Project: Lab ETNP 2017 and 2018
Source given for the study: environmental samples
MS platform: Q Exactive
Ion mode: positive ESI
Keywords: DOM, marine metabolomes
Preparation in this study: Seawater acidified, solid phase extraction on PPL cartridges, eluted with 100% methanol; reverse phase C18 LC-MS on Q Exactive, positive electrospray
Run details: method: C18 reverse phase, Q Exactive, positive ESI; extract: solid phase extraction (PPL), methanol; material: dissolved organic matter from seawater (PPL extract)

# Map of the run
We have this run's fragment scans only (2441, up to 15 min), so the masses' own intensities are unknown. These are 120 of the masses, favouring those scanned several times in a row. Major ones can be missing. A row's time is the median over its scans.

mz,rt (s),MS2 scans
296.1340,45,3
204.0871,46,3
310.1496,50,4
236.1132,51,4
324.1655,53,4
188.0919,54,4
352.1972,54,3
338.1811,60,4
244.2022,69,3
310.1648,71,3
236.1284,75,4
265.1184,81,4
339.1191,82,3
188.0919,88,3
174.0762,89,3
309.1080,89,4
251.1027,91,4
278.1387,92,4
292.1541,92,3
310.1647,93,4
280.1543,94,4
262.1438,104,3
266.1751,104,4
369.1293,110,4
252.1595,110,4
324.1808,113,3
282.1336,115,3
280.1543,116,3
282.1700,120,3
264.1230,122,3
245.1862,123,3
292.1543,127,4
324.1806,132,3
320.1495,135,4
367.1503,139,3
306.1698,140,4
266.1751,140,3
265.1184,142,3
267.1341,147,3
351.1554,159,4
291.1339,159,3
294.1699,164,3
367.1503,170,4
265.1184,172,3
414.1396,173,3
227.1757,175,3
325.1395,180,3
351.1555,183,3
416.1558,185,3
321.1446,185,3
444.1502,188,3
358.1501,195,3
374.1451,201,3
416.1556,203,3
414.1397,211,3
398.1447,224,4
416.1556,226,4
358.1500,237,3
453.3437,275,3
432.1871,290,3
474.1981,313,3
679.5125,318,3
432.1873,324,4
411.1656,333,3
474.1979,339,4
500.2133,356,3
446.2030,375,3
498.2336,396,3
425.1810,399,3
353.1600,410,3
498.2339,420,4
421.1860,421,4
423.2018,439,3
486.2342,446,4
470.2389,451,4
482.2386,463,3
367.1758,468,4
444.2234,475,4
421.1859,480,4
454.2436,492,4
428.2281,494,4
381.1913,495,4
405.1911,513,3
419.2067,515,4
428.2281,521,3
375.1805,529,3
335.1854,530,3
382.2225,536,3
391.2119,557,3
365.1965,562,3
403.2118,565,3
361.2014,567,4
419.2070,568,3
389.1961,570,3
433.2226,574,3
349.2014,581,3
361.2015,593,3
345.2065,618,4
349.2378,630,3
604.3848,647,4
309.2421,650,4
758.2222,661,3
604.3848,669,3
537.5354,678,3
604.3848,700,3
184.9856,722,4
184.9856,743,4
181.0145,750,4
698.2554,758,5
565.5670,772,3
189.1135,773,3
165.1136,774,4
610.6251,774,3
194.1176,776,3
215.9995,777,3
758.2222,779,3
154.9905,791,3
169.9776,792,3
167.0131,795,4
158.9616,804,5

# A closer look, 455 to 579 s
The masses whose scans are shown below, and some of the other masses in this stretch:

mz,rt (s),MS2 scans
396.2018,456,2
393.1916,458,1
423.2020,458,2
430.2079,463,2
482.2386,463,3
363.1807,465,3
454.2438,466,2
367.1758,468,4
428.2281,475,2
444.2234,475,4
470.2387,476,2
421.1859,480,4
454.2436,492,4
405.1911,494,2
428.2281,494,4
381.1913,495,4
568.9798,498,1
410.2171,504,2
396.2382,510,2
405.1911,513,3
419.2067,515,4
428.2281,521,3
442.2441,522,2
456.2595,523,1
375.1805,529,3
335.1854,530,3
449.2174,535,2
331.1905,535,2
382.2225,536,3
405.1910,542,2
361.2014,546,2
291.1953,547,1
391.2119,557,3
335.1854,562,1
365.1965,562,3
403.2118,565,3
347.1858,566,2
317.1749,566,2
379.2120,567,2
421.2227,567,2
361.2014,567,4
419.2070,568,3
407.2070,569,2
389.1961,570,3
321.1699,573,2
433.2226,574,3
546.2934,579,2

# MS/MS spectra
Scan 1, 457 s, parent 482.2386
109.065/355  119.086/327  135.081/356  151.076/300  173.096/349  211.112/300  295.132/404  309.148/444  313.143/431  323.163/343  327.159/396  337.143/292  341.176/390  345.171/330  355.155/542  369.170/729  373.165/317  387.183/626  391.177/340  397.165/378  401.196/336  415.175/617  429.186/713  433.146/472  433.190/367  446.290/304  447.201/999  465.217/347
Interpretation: Composition C24H36NO9+; not identified further. Confidence 1.00.
Peak assignments:
109.065 C7H9O+
119.086 C9H11+
135.081 C9H11O+
151.076 C9H11O2+
173.096 C12H13O+
211.112 C15H15O+
323.163 C21H23O3+
337.143 C21H21O4+
341.176 C21H25O4+
345.171 C20H25O5+ loss of C4H11NO4
355.155 C21H23O5+
369.170 C22H25O5+
373.165 C21H25O6+
397.165 C23H25O6+
401.196 C23H29O6+
415.175 C23H27O7+
447.201 C24H31O8+ loss of H2O + NH3

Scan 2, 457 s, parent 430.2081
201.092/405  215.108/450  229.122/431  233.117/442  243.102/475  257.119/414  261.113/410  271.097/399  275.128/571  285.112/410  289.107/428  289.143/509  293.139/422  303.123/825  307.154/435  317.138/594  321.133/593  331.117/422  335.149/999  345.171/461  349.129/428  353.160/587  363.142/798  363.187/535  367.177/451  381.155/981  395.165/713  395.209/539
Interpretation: C20H32NO9+; most likely C20H28O9 as [M+NH4]+. No structure assigned. Confidence 0.97.
Peak assignments:
201.092 C13H13O2+
215.108 C14H15O2+
229.122 C15H17O2+
233.117 C14H17O3+ loss of C6H15NO6
285.112 C17H17O4+
289.143 C17H21O4+
293.139 C16H21O5+ loss of C4H11NO4
303.123 C17H19O5+
307.154 C17H23O5+ loss of C3H9NO4
317.138 C18H21O5+
321.133 C17H21O6+
331.117 C18H19O6+
335.149 C18H23O6+
349.129 C18H21O7+
353.160 C18H25O7+ loss of C2H7NO2
367.177 C19H27O7+ loss of CH5NO2
381.155 C19H25O8+

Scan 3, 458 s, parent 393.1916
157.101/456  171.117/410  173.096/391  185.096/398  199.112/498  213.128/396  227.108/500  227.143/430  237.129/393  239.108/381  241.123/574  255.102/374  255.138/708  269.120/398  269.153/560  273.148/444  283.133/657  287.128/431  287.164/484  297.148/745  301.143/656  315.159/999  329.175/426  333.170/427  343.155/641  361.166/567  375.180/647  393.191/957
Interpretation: Composition C21H29O7+; not identified further. Confidence 1.00.
Peak assignments:
157.101 C12H13+
171.117 C13H15+
173.096 C12H13O+
185.096 C13H13O+
199.112 C14H15O+ loss of C7H14O6
213.128 C15H17O+ loss of C6H12O6
227.108 C15H15O2+ loss of C6H14O5
227.143 C16H19O+ loss of C5H10O6
241.123 C16H17O2+ loss of C5H12O5
255.138 C17H19O2+ loss of C4H10O5
269.153 C18H21O2+ loss of C3H8O5
273.148 C17H21O3+ loss of C4H8O4
283.133 C18H19O3+
287.128 C17H19O4+ loss of C4H10O3
287.164 C18H23O3+ loss of C3H6O4
297.148 C19H21O3+
301.143 C18H21O4+ loss of C3H8O3
315.159 C19H23O4+ loss of C2H6O3
329.175 C20H25O4+ loss of CH2O2 + H2O
333.170 C19H25O5+ loss of C2H4O2
343.155 C20H23O5+
361.166 C20H25O6+ loss of CH4O
375.180 C21H27O6+ loss of H2O
393.191 C21H29O7+ (precursor)

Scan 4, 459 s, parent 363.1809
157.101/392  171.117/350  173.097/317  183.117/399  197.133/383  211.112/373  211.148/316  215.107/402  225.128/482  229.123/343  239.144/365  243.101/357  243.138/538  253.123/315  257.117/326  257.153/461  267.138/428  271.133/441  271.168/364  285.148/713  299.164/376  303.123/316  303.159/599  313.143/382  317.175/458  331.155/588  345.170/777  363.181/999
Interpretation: Composition C20H27O6+; not identified further. Confidence 1.00.
Peak assignments:
157.101 C12H13+
171.117 C13H15+ loss of C7H12O6
173.097 C12H13O+ loss of C8H14O5
183.117 C14H15+ loss of C6H12O6
197.133 C15H17+ loss of C5H10O6
211.112 C15H15O+ loss of C5H12O5
211.148 C16H19+ loss of C4H8O6
215.107 C14H15O2+ loss of C6H12O4
225.128 C16H17O+ loss of C4H10O5
229.123 C15H17O2+ loss of C5H10O4
239.144 C17H19O+ loss of C3H8O5
243.101 C15H15O3+ loss of C5H12O3
243.138 C16H19O2+ loss of C4H8O4
253.123 C17H17O2+
257.117 C16H17O3+ loss of C4H10O3
257.153 C17H21O2+ loss of C3H6O4
267.138 C18H19O2+
271.133 C17H19O3+ loss of C3H8O3
285.148 C18H21O3+ loss of C2H6O3
299.164 C19H23O3+ loss of CH2O2 + H2O
303.123 C17H19O5+ loss of C3H8O
303.159 C18H23O4+ loss of C2H4O2
313.143 C19H21O4+
317.175 C19H25O4+ loss of CH2O2
331.155 C19H23O5+ loss of CH4O
345.170 C20H25O5+ loss of H2O
363.181 C20H27O6+ (precursor)

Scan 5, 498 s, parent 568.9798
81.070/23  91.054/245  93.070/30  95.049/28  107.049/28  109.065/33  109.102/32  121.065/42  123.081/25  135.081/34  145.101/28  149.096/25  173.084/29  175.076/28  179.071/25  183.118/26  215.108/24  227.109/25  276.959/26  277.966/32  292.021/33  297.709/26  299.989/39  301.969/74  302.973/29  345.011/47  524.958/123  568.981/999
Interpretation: Fragments with one fitting formula: 145.101 C11H13+, 135.081 C9H11O+, 123.081 C8H11O+, 121.065 C8H9O+, 109.102 C8H13+, 109.065 C7H9O+, 107.049 C7H7O+, 95.049 C6H7O+, 93.070 C7H9+, 91.054 C7H7+, 81.070 C6H9+. Commonly read as 91.054 (benzyl or tropylium), though other structures fit.

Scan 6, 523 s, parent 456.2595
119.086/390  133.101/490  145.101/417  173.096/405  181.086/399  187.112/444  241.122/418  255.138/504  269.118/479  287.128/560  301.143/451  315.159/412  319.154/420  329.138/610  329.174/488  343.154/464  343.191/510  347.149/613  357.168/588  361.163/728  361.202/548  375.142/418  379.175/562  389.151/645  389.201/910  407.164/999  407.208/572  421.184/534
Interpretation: C23H38NO8+; most likely C23H34O8 as [M+NH4]+. No structure assigned. Confidence 0.95.
Peak assignments:
119.086 C9H11+
133.101 C10H13+
145.101 C11H13+
173.096 C12H13O+
181.086 C10H13O3+
187.112 C13H15O+
241.122 C16H17O2+
329.174 C20H25O4+
343.154 C20H23O5+
343.191 C21H27O4+
357.168 C21H25O5+
361.163 C20H25O6+
361.202 C21H29O5+
379.175 C20H27O7+
407.208 C22H31O7+

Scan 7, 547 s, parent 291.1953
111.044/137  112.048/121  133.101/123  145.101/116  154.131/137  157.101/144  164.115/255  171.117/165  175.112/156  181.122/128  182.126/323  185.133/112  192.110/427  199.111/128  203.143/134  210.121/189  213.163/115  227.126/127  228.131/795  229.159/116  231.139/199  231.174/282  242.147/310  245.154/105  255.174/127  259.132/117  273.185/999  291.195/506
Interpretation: C18H27O3+; most likely C18H26O3 as [M+H]+. No structure assigned. Confidence 0.87.
Peak assignments:
111.044 C6H7O2+ loss of C12H20O
133.101 C10H13+ loss of C8H14O3
145.101 C11H13+ loss of C7H14O3
157.101 C12H13+ loss of C6H14O3
171.117 C13H15+ loss of C5H12O3
175.112 C12H15O+ loss of C6H12O2
181.122 C11H17O2+ loss of C7H10O
185.133 C14H17+ loss of C4H10O3
203.143 C14H19O+ loss of C4H8O2
213.163 C16H21+ loss of C2H6O3
229.159 C16H21O+ loss of C2H6O2
231.139 C15H19O2+ loss of C3H8O
231.174 C16H23O+ loss of C2H4O2
245.154 C16H21O2+ loss of C2H6O
255.174 C18H23O+ loss of 2 H2O
273.185 C18H25O2+ loss of H2O
291.195 C18H27O3+ (precursor)

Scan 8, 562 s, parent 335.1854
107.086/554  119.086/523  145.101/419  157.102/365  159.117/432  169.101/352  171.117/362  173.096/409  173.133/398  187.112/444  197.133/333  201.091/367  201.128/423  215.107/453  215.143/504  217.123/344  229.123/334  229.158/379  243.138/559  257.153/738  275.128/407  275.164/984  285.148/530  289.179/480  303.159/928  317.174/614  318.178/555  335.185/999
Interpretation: Composition C19H27O5+; not identified further. Confidence 1.00.
Peak assignments:
107.086 C8H11+
119.086 C9H11+
145.101 C11H13+ loss of C8H14O5
157.102 C12H13+ loss of C7H14O5
159.117 C12H15+ loss of C7H12O5
169.101 C13H13+ loss of C6H14O5
171.117 C13H15+ loss of C6H12O5
173.096 C12H13O+ loss of C7H14O4
173.133 C13H17+ loss of C6H10O5
187.112 C13H15O+ loss of C6H12O4
197.133 C15H17+ loss of C4H10O5
201.091 C13H13O2+ loss of C6H14O3
201.128 C14H17O+ loss of C5H10O4
215.107 C14H15O2+ loss of C5H12O3
215.143 C15H19O+ loss of C4H8O4
217.123 C14H17O2+ loss of C5H10O3
229.123 C15H17O2+ loss of C4H10O3
229.158 C16H21O+ loss of C3H6O4
243.138 C16H19O2+ loss of C3H8O3
257.153 C17H21O2+ loss of C2H6O3
275.128 C16H19O4+ loss of C3H8O
275.164 C17H23O3+ loss of C2H4O2
285.148 C18H21O3+
289.179 C18H25O3+ loss of CH2O2
303.159 C18H23O4+ loss of CH4O
317.174 C19H25O4+ loss of H2O
335.185 C19H27O5+ (precursor)

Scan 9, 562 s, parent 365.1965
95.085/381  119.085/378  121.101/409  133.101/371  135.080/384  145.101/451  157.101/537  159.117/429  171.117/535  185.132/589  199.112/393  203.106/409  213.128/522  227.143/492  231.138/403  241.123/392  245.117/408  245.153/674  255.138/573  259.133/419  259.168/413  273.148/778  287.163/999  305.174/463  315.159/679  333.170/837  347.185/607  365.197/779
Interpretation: C20H29O6+; most likely C20H28O6 as [M+H]+. No structure assigned. Confidence 0.71.
Peak assignments:
95.085 C7H11+
119.085 C9H11+
121.101 C9H13+
133.101 C10H13+
135.080 C9H11O+
145.101 C11H13+
157.101 C12H13+
159.117 C12H15+
171.117 C13H15+ loss of C7H14O6
185.132 C14H17+ loss of C6H12O6
199.112 C14H15O+ loss of C6H14O5
203.106 C13H15O2+ loss of C7H14O4
213.128 C15H17O+ loss of C5H12O5
227.143 C16H19O+ loss of C4H10O5
231.138 C15H19O2+ loss of C5H10O4
245.117 C15H17O3+ loss of C5H12O3
245.153 C16H21O2+ loss of C4H8O4
255.138 C17H19O2+
259.133 C16H19O3+ loss of C4H10O3
273.148 C17H21O3+ loss of C3H8O3
287.163 C18H23O3+ loss of C2H6O3
305.174 C18H25O4+ loss of C2H4O2
315.159 C19H23O4+
333.170 C19H25O5+ loss of CH4O
347.185 C20H27O5+ loss of H2O
365.197 C20H29O6+ (precursor)
Candidates for C20H28O6 [M+H]+, with the chance of each:
COC(=O)CC1(CC=C(C)CCC=C(C)C(=O)OC)CC(=O)CCC1=O 0.07
COC(=O)C(C)=CC12CC3(C)CC(C(=O)OC)(C1)CC(C(=O)OC)(C3)C2 0.05
something else 0.88

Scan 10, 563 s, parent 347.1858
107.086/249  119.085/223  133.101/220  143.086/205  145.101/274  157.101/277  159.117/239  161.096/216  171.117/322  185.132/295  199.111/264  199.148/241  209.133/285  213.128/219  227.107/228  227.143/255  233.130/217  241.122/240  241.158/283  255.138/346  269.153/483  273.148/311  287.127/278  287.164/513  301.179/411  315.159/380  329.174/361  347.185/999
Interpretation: Composition C20H27O5+; not identified further. Confidence 1.00.
Peak assignments:
107.086 C8H11+
119.085 C9H11+
133.101 C10H13+
143.086 C11H11+
145.101 C11H13+
157.101 C12H13+ loss of C8H14O5
159.117 C12H15+ loss of C8H12O5
161.096 C11H13O+ loss of C9H14O4
171.117 C13H15+ loss of C7H12O5
185.132 C14H17+ loss of C6H10O5
199.111 C14H15O+ loss of C6H12O4
199.148 C15H19+ loss of C5H8O5
209.133 C16H17+ loss of C4H10O5
213.128 C15H17O+ loss of C5H10O4
227.107 C15H15O2+ loss of C5H12O3
227.143 C16H19O+ loss of C4H8O4
241.122 C16H17O2+ loss of C4H10O3
241.158 C17H21O+ loss of C3H6O4
255.138 C17H19O2+ loss of C3H8O3
269.153 C18H21O2+ loss of C2H6O3
273.148 C17H21O3+ loss of C3H6O2
287.127 C17H19O4+ loss of C3H8O
287.164 C18H23O3+ loss of C2H4O2
301.179 C19H25O3+ loss of CH2O2
315.159 C19H23O4+ loss of CH4O
329.174 C20H25O4+ loss of H2O
347.185 C20H27O5+ (precursor)

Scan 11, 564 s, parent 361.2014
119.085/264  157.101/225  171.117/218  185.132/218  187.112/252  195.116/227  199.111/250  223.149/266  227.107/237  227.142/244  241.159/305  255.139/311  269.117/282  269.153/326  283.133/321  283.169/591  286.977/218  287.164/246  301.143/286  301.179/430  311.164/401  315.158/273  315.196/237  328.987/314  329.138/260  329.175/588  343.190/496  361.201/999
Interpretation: Composition C21H29O5+; not identified further. Confidence 0.99.
Peak assignments:
119.085 C9H11+
157.101 C12H13+
171.117 C13H15+ loss of C8H14O5
185.132 C14H17+ loss of C7H12O5
187.112 C13H15O+ loss of C8H14O4
195.116 C15H15+ loss of C6H14O5
199.111 C14H15O+ loss of C7H14O4
223.149 C17H19+ loss of C4H10O5
227.107 C15H15O2+ loss of C6H14O3
227.142 C16H19O+ loss of C5H10O4
241.159 C17H21O+ loss of C4H8O4
255.139 C17H19O2+ loss of C4H10O3
269.153 C18H21O2+ loss of C3H8O3
283.133 C18H19O3+
283.169 C19H23O2+ loss of C2H6O3
287.164 C18H23O3+ loss of C3H6O2
301.143 C18H21O4+ loss of C3H8O
301.179 C19H25O3+ loss of C2H4O2
311.164 C20H23O3+
315.158 C19H23O4+ loss of C2H6O
315.196 C20H27O3+ loss of CH2O2
329.175 C20H25O4+ loss of CH4O
343.190 C21H27O4+ loss of H2O
361.201 C21H29O5+ (precursor)

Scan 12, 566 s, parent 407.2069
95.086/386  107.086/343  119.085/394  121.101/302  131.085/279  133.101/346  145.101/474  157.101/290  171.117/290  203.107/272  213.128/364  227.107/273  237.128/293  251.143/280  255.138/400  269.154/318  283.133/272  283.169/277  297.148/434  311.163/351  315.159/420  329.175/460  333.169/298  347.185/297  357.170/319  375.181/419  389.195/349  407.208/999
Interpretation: Composition C22H31O7+; not identified further. Confidence 1.00.
Peak assignments:
95.086 C7H11+
107.086 C8H11+
119.085 C9H11+
121.101 C9H13+
131.085 C10H11+
133.101 C10H13+
145.101 C11H13+
157.101 C12H13+
171.117 C13H15+
203.107 C13H15O2+
213.128 C15H17O+ loss of C7H14O6
227.107 C15H15O2+ loss of C7H16O5
255.138 C17H19O2+ loss of C5H12O5
269.154 C18H21O2+ loss of C4H10O5
283.169 C19H23O2+ loss of C3H8O5
297.148 C19H21O3+
311.163 C20H23O3+
315.159 C19H23O4+ loss of C3H8O3
329.175 C20H25O4+ loss of C2H6O3
333.169 C19H25O5+ loss of C3H6O2
347.185 C20H27O5+ loss of C2H4O2
357.170 C21H25O5+
375.181 C21H27O6+ loss of CH4O
389.195 C22H29O6+ loss of H2O
407.208 C22H31O7+ (precursor)

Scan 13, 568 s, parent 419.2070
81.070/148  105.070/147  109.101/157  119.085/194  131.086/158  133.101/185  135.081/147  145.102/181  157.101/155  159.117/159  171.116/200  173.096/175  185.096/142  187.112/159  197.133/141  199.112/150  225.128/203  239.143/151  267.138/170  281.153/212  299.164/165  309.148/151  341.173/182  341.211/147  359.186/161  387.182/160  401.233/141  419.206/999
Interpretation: Composition C23H31O7+; not identified further. Confidence 0.98.
Peak assignments:
81.070 C6H9+
105.070 C8H9+
109.101 C8H13+
119.085 C9H11+
131.086 C10H11+
133.101 C10H13+
135.081 C9H11O+
145.102 C11H13+
157.101 C12H13+
159.117 C12H15+
171.116 C13H15+
173.096 C12H13O+
185.096 C13H13O+
187.112 C13H15O+
197.133 C15H17+
199.112 C14H15O+
225.128 C16H17O+ loss of C7H14O6
239.143 C17H19O+ loss of C6H12O6
267.138 C18H19O2+ loss of C5H12O5
281.153 C19H21O2+ loss of C4H10O5
299.164 C19H23O3+ loss of C4H8O4
309.148 C20H21O3+
341.173 C21H25O4+ loss of C2H6O3
341.211 C22H29O3+ loss of CH2O4
359.186 C21H27O5+ loss of C2H4O2
387.182 C22H27O6+ loss of CH4O
419.206 C23H31O7+ (precursor)

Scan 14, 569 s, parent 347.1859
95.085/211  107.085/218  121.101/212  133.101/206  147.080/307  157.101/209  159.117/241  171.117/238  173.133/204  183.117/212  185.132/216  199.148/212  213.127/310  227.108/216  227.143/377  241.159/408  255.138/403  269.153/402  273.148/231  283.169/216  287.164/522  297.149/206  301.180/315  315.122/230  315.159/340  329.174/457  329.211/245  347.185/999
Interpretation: Composition C20H27O5+; not identified further. Confidence 1.00.
Peak assignments:
95.085 C7H11+
107.085 C8H11+
121.101 C9H13+
133.101 C10H13+
147.080 C10H11O+
157.101 C12H13+ loss of C8H14O5
159.117 C12H15+ loss of C8H12O5
171.117 C13H15+ loss of C7H12O5
173.133 C13H17+ loss of C7H10O5
183.117 C14H15+ loss of C6H12O5
185.132 C14H17+ loss of C6H10O5
199.148 C15H19+ loss of C5H8O5
213.127 C15H17O+ loss of C5H10O4
227.143 C16H19O+ loss of C4H8O4
241.159 C17H21O+ loss of C3H6O4
255.138 C17H19O2+ loss of C3H8O3
269.153 C18H21O2+ loss of C2H6O3
273.148 C17H21O3+ loss of C3H6O2
283.169 C19H23O2+ loss of CH2O2 + H2O
287.164 C18H23O3+ loss of C2H4O2
297.149 C19H21O3+
301.180 C19H25O3+ loss of CH2O2
315.159 C19H23O4+ loss of CH4O
329.174 C20H25O4+ loss of H2O
347.185 C20H27O5+ (precursor)

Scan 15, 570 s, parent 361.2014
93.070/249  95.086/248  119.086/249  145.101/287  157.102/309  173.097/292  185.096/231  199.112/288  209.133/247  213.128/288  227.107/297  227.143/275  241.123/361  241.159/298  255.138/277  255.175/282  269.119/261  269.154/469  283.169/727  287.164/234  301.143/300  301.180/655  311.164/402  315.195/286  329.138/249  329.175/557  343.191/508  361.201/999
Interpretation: Composition C21H29O5+; not identified further. Confidence 0.99.
Peak assignments:
93.070 C7H9+
95.086 C7H11+
119.086 C9H11+
145.101 C11H13+
157.102 C12H13+
173.097 C12H13O+ loss of C9H16O4
185.096 C13H13O+ loss of C8H16O4
199.112 C14H15O+ loss of C7H14O4
209.133 C16H17+ loss of C5H12O5
213.128 C15H17O+ loss of C6H12O4
227.107 C15H15O2+ loss of C6H14O3
227.143 C16H19O+ loss of C5H10O4
241.123 C16H17O2+ loss of C5H12O3
241.159 C17H21O+ loss of C4H8O4
255.138 C17H19O2+ loss of C4H10O3
255.175 C18H23O+ loss of C3H6O4
269.154 C18H21O2+ loss of C3H8O3
283.169 C19H23O2+ loss of C2H6O3
287.164 C18H23O3+ loss of C3H6O2
301.143 C18H21O4+ loss of C3H8O
301.180 C19H25O3+ loss of C2H4O2
311.164 C20H23O3+
315.195 C20H27O3+ loss of CH2O2
329.175 C20H25O4+ loss of CH4O
343.191 C21H27O4+ loss of H2O
361.201 C21H29O5+ (precursor)

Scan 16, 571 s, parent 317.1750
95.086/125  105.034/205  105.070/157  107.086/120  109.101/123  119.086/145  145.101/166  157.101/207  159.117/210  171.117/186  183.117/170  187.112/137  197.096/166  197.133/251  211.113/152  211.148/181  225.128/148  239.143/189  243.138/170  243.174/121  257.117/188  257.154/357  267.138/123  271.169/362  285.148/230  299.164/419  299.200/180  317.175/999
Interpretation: Composition C19H25O4+; not identified further. Confidence 1.00.
Peak assignments:
95.086 C7H11+
105.034 C7H5O+
105.070 C8H9+
107.086 C8H11+
109.101 C8H13+
119.086 C9H11+ loss of C10H14O4
145.101 C11H13+ loss of C8H12O4
157.101 C12H13+ loss of C7H12O4
159.117 C12H15+ loss of C7H10O4
171.117 C13H15+ loss of C6H10O4
183.117 C14H15+ loss of C5H10O4
187.112 C13H15O+ loss of C6H10O3
197.096 C14H13O+ loss of C5H12O3
197.133 C15H17+ loss of C4H8O4
211.113 C15H15O+ loss of C4H10O3
211.148 C16H19+ loss of C3H6O4
225.128 C16H17O+ loss of C3H8O3
239.143 C17H19O+ loss of C2H6O3
243.138 C16H19O2+ loss of C3H6O2
243.174 C17H23O+ loss of C2H2O3
257.117 C16H17O3+ loss of C3H8O
257.154 C17H21O2+ loss of C2H4O2
267.138 C18H19O2+
271.169 C18H23O2+ loss of CH2O2
285.148 C18H21O3+ loss of CH4O
299.164 C19H23O3+ loss of H2O
317.175 C19H25O4+ (precursor)

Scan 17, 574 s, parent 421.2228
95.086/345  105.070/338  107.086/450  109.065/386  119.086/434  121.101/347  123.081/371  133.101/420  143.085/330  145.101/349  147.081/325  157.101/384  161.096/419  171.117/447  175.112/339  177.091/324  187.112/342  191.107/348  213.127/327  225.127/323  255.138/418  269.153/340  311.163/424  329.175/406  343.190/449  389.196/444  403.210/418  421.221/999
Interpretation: C23H33O7+; most likely C23H32O7 as [M+H]+. No structure assigned. Confidence 0.72.
Peak assignments:
95.086 C7H11+
105.070 C8H9+
107.086 C8H11+
109.065 C7H9O+
119.086 C9H11+
121.101 C9H13+
123.081 C8H11O+
133.101 C10H13+
143.085 C11H11+
145.101 C11H13+
147.081 C10H11O+
157.101 C12H13+
161.096 C11H13O+
171.117 C13H15+
175.112 C12H15O+
177.091 C11H13O2+
187.112 C13H15O+
191.107 C12H15O2+
213.127 C15H17O+
225.127 C16H17O+ loss of C7H16O6
255.138 C17H19O2+ loss of C6H14O5
269.153 C18H21O2+ loss of C5H12O5
311.163 C20H23O3+
329.175 C20H25O4+ loss of C3H8O3
343.190 C21H27O4+ loss of C2H6O3
389.196 C22H29O6+ loss of CH4O
403.210 C23H31O6+ loss of H2O
421.221 C23H33O7+ (precursor)

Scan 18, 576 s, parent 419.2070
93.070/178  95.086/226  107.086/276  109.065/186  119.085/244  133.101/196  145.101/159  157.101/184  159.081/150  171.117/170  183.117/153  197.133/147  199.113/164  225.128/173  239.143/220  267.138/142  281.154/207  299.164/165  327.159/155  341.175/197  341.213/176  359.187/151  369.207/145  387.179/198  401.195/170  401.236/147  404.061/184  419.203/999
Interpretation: Composition C23H31O7+; not identified further. Confidence 0.98.
Peak assignments:
93.070 C7H9+
95.086 C7H11+
107.086 C8H11+
109.065 C7H9O+
119.085 C9H11+
133.101 C10H13+
145.101 C11H13+
157.101 C12H13+
159.081 C11H11O+
171.117 C13H15+
183.117 C14H15+
197.133 C15H17+
199.113 C14H15O+
225.128 C16H17O+ loss of C7H14O6
239.143 C17H19O+ loss of C6H12O6
267.138 C18H19O2+ loss of C5H12O5
281.154 C19H21O2+ loss of C4H10O5
299.164 C19H23O3+ loss of C4H8O4
327.159 C20H23O4+ loss of C3H8O3
341.175 C21H25O4+ loss of C2H6O3
341.213 C22H29O3+ loss of CH2O4
359.187 C21H27O5+ loss of C2H4O2
387.179 C22H27O6+ loss of CH4O
401.195 C23H29O6+ loss of H2O
419.203 C23H31O7+ (precursor)

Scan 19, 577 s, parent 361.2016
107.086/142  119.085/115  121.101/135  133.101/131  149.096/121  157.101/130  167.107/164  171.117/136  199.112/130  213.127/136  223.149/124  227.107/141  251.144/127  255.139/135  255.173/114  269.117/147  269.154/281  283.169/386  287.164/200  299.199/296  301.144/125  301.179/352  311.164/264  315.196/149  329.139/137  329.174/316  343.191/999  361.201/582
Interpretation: Composition C21H29O5+; not identified further. Confidence 1.00.
Peak assignments:
107.086 C8H11+
119.085 C9H11+
121.101 C9H13+
133.101 C10H13+
149.096 C10H13O+
157.101 C12H13+
167.107 C10H15O2+ loss of C11H14O3
171.117 C13H15+ loss of C8H14O5
199.112 C14H15O+ loss of C7H14O4
213.127 C15H17O+ loss of C6H12O4
223.149 C17H19+ loss of C4H10O5
227.107 C15H15O2+ loss of C6H14O3
251.144 C18H19O+
255.139 C17H19O2+ loss of C4H10O3
255.173 C18H23O+ loss of C3H6O4
269.154 C18H21O2+ loss of C3H8O3
283.169 C19H23O2+ loss of C2H6O3
287.164 C18H23O3+ loss of C3H6O2
299.199 C20H27O2+ loss of CH2O3
301.144 C18H21O4+ loss of C3H8O
301.179 C19H25O3+ loss of C2H4O2
311.164 C20H23O3+
315.196 C20H27O3+ loss of CH2O2
329.174 C20H25O4+ loss of CH4O
343.191 C21H27O4+ loss of H2O
361.201 C21H29O5+ (precursor)

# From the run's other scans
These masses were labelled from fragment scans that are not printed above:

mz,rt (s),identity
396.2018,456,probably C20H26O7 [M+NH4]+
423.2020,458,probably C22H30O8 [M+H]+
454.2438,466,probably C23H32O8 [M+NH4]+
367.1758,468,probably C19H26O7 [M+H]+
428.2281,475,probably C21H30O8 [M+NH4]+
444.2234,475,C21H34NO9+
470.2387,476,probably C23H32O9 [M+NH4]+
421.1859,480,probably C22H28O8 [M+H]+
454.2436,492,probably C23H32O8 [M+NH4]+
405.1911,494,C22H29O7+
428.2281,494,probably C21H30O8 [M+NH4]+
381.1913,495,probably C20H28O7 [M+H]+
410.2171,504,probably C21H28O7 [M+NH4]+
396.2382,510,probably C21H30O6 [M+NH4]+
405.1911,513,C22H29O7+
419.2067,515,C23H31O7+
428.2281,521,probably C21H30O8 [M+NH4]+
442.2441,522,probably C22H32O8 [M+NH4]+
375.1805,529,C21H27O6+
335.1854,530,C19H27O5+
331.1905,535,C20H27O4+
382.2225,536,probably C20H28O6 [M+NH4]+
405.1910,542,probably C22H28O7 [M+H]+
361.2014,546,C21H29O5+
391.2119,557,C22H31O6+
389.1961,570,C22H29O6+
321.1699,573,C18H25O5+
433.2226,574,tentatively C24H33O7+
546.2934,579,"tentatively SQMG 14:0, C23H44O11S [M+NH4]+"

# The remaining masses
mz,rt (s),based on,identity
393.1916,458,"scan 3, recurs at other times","C21H29O7+ (perhaps background, or a peak's tail)"
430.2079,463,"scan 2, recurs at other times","probably C20H28O9 [M+NH4]+ (perhaps background, or a peak's tail)"
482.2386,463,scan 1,C24H36NO9+
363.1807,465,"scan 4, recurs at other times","C20H27O6+ (perhaps background, or a peak's tail)"
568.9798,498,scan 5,unknown
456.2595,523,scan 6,probably C23H34O8 [M+NH4]+
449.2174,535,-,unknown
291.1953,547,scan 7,probably C18H26O3 [M+H]+
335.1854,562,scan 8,C19H27O5+
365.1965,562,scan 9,probably C20H28O6 [M+H]+
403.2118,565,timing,probably [M+H-H2O]+ of the molecule that gives 421.2227 (C23H32O7)
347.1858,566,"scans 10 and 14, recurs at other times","C20H27O5+ (perhaps background, or a peak's tail)"
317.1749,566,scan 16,C19H25O4+
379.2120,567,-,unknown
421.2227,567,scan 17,probably C23H32O7 [M+H]+
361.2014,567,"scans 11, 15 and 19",C21H29O5+
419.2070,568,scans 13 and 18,C23H31O7+
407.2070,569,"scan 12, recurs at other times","C22H31O7+ (perhaps background, or a peak's tail)"

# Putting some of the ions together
- At 567 s, 2 masses probably come from one molecule, C23H32O7: 421.2227 [M+H]+ and 403.2118 [M+H-H2O]+.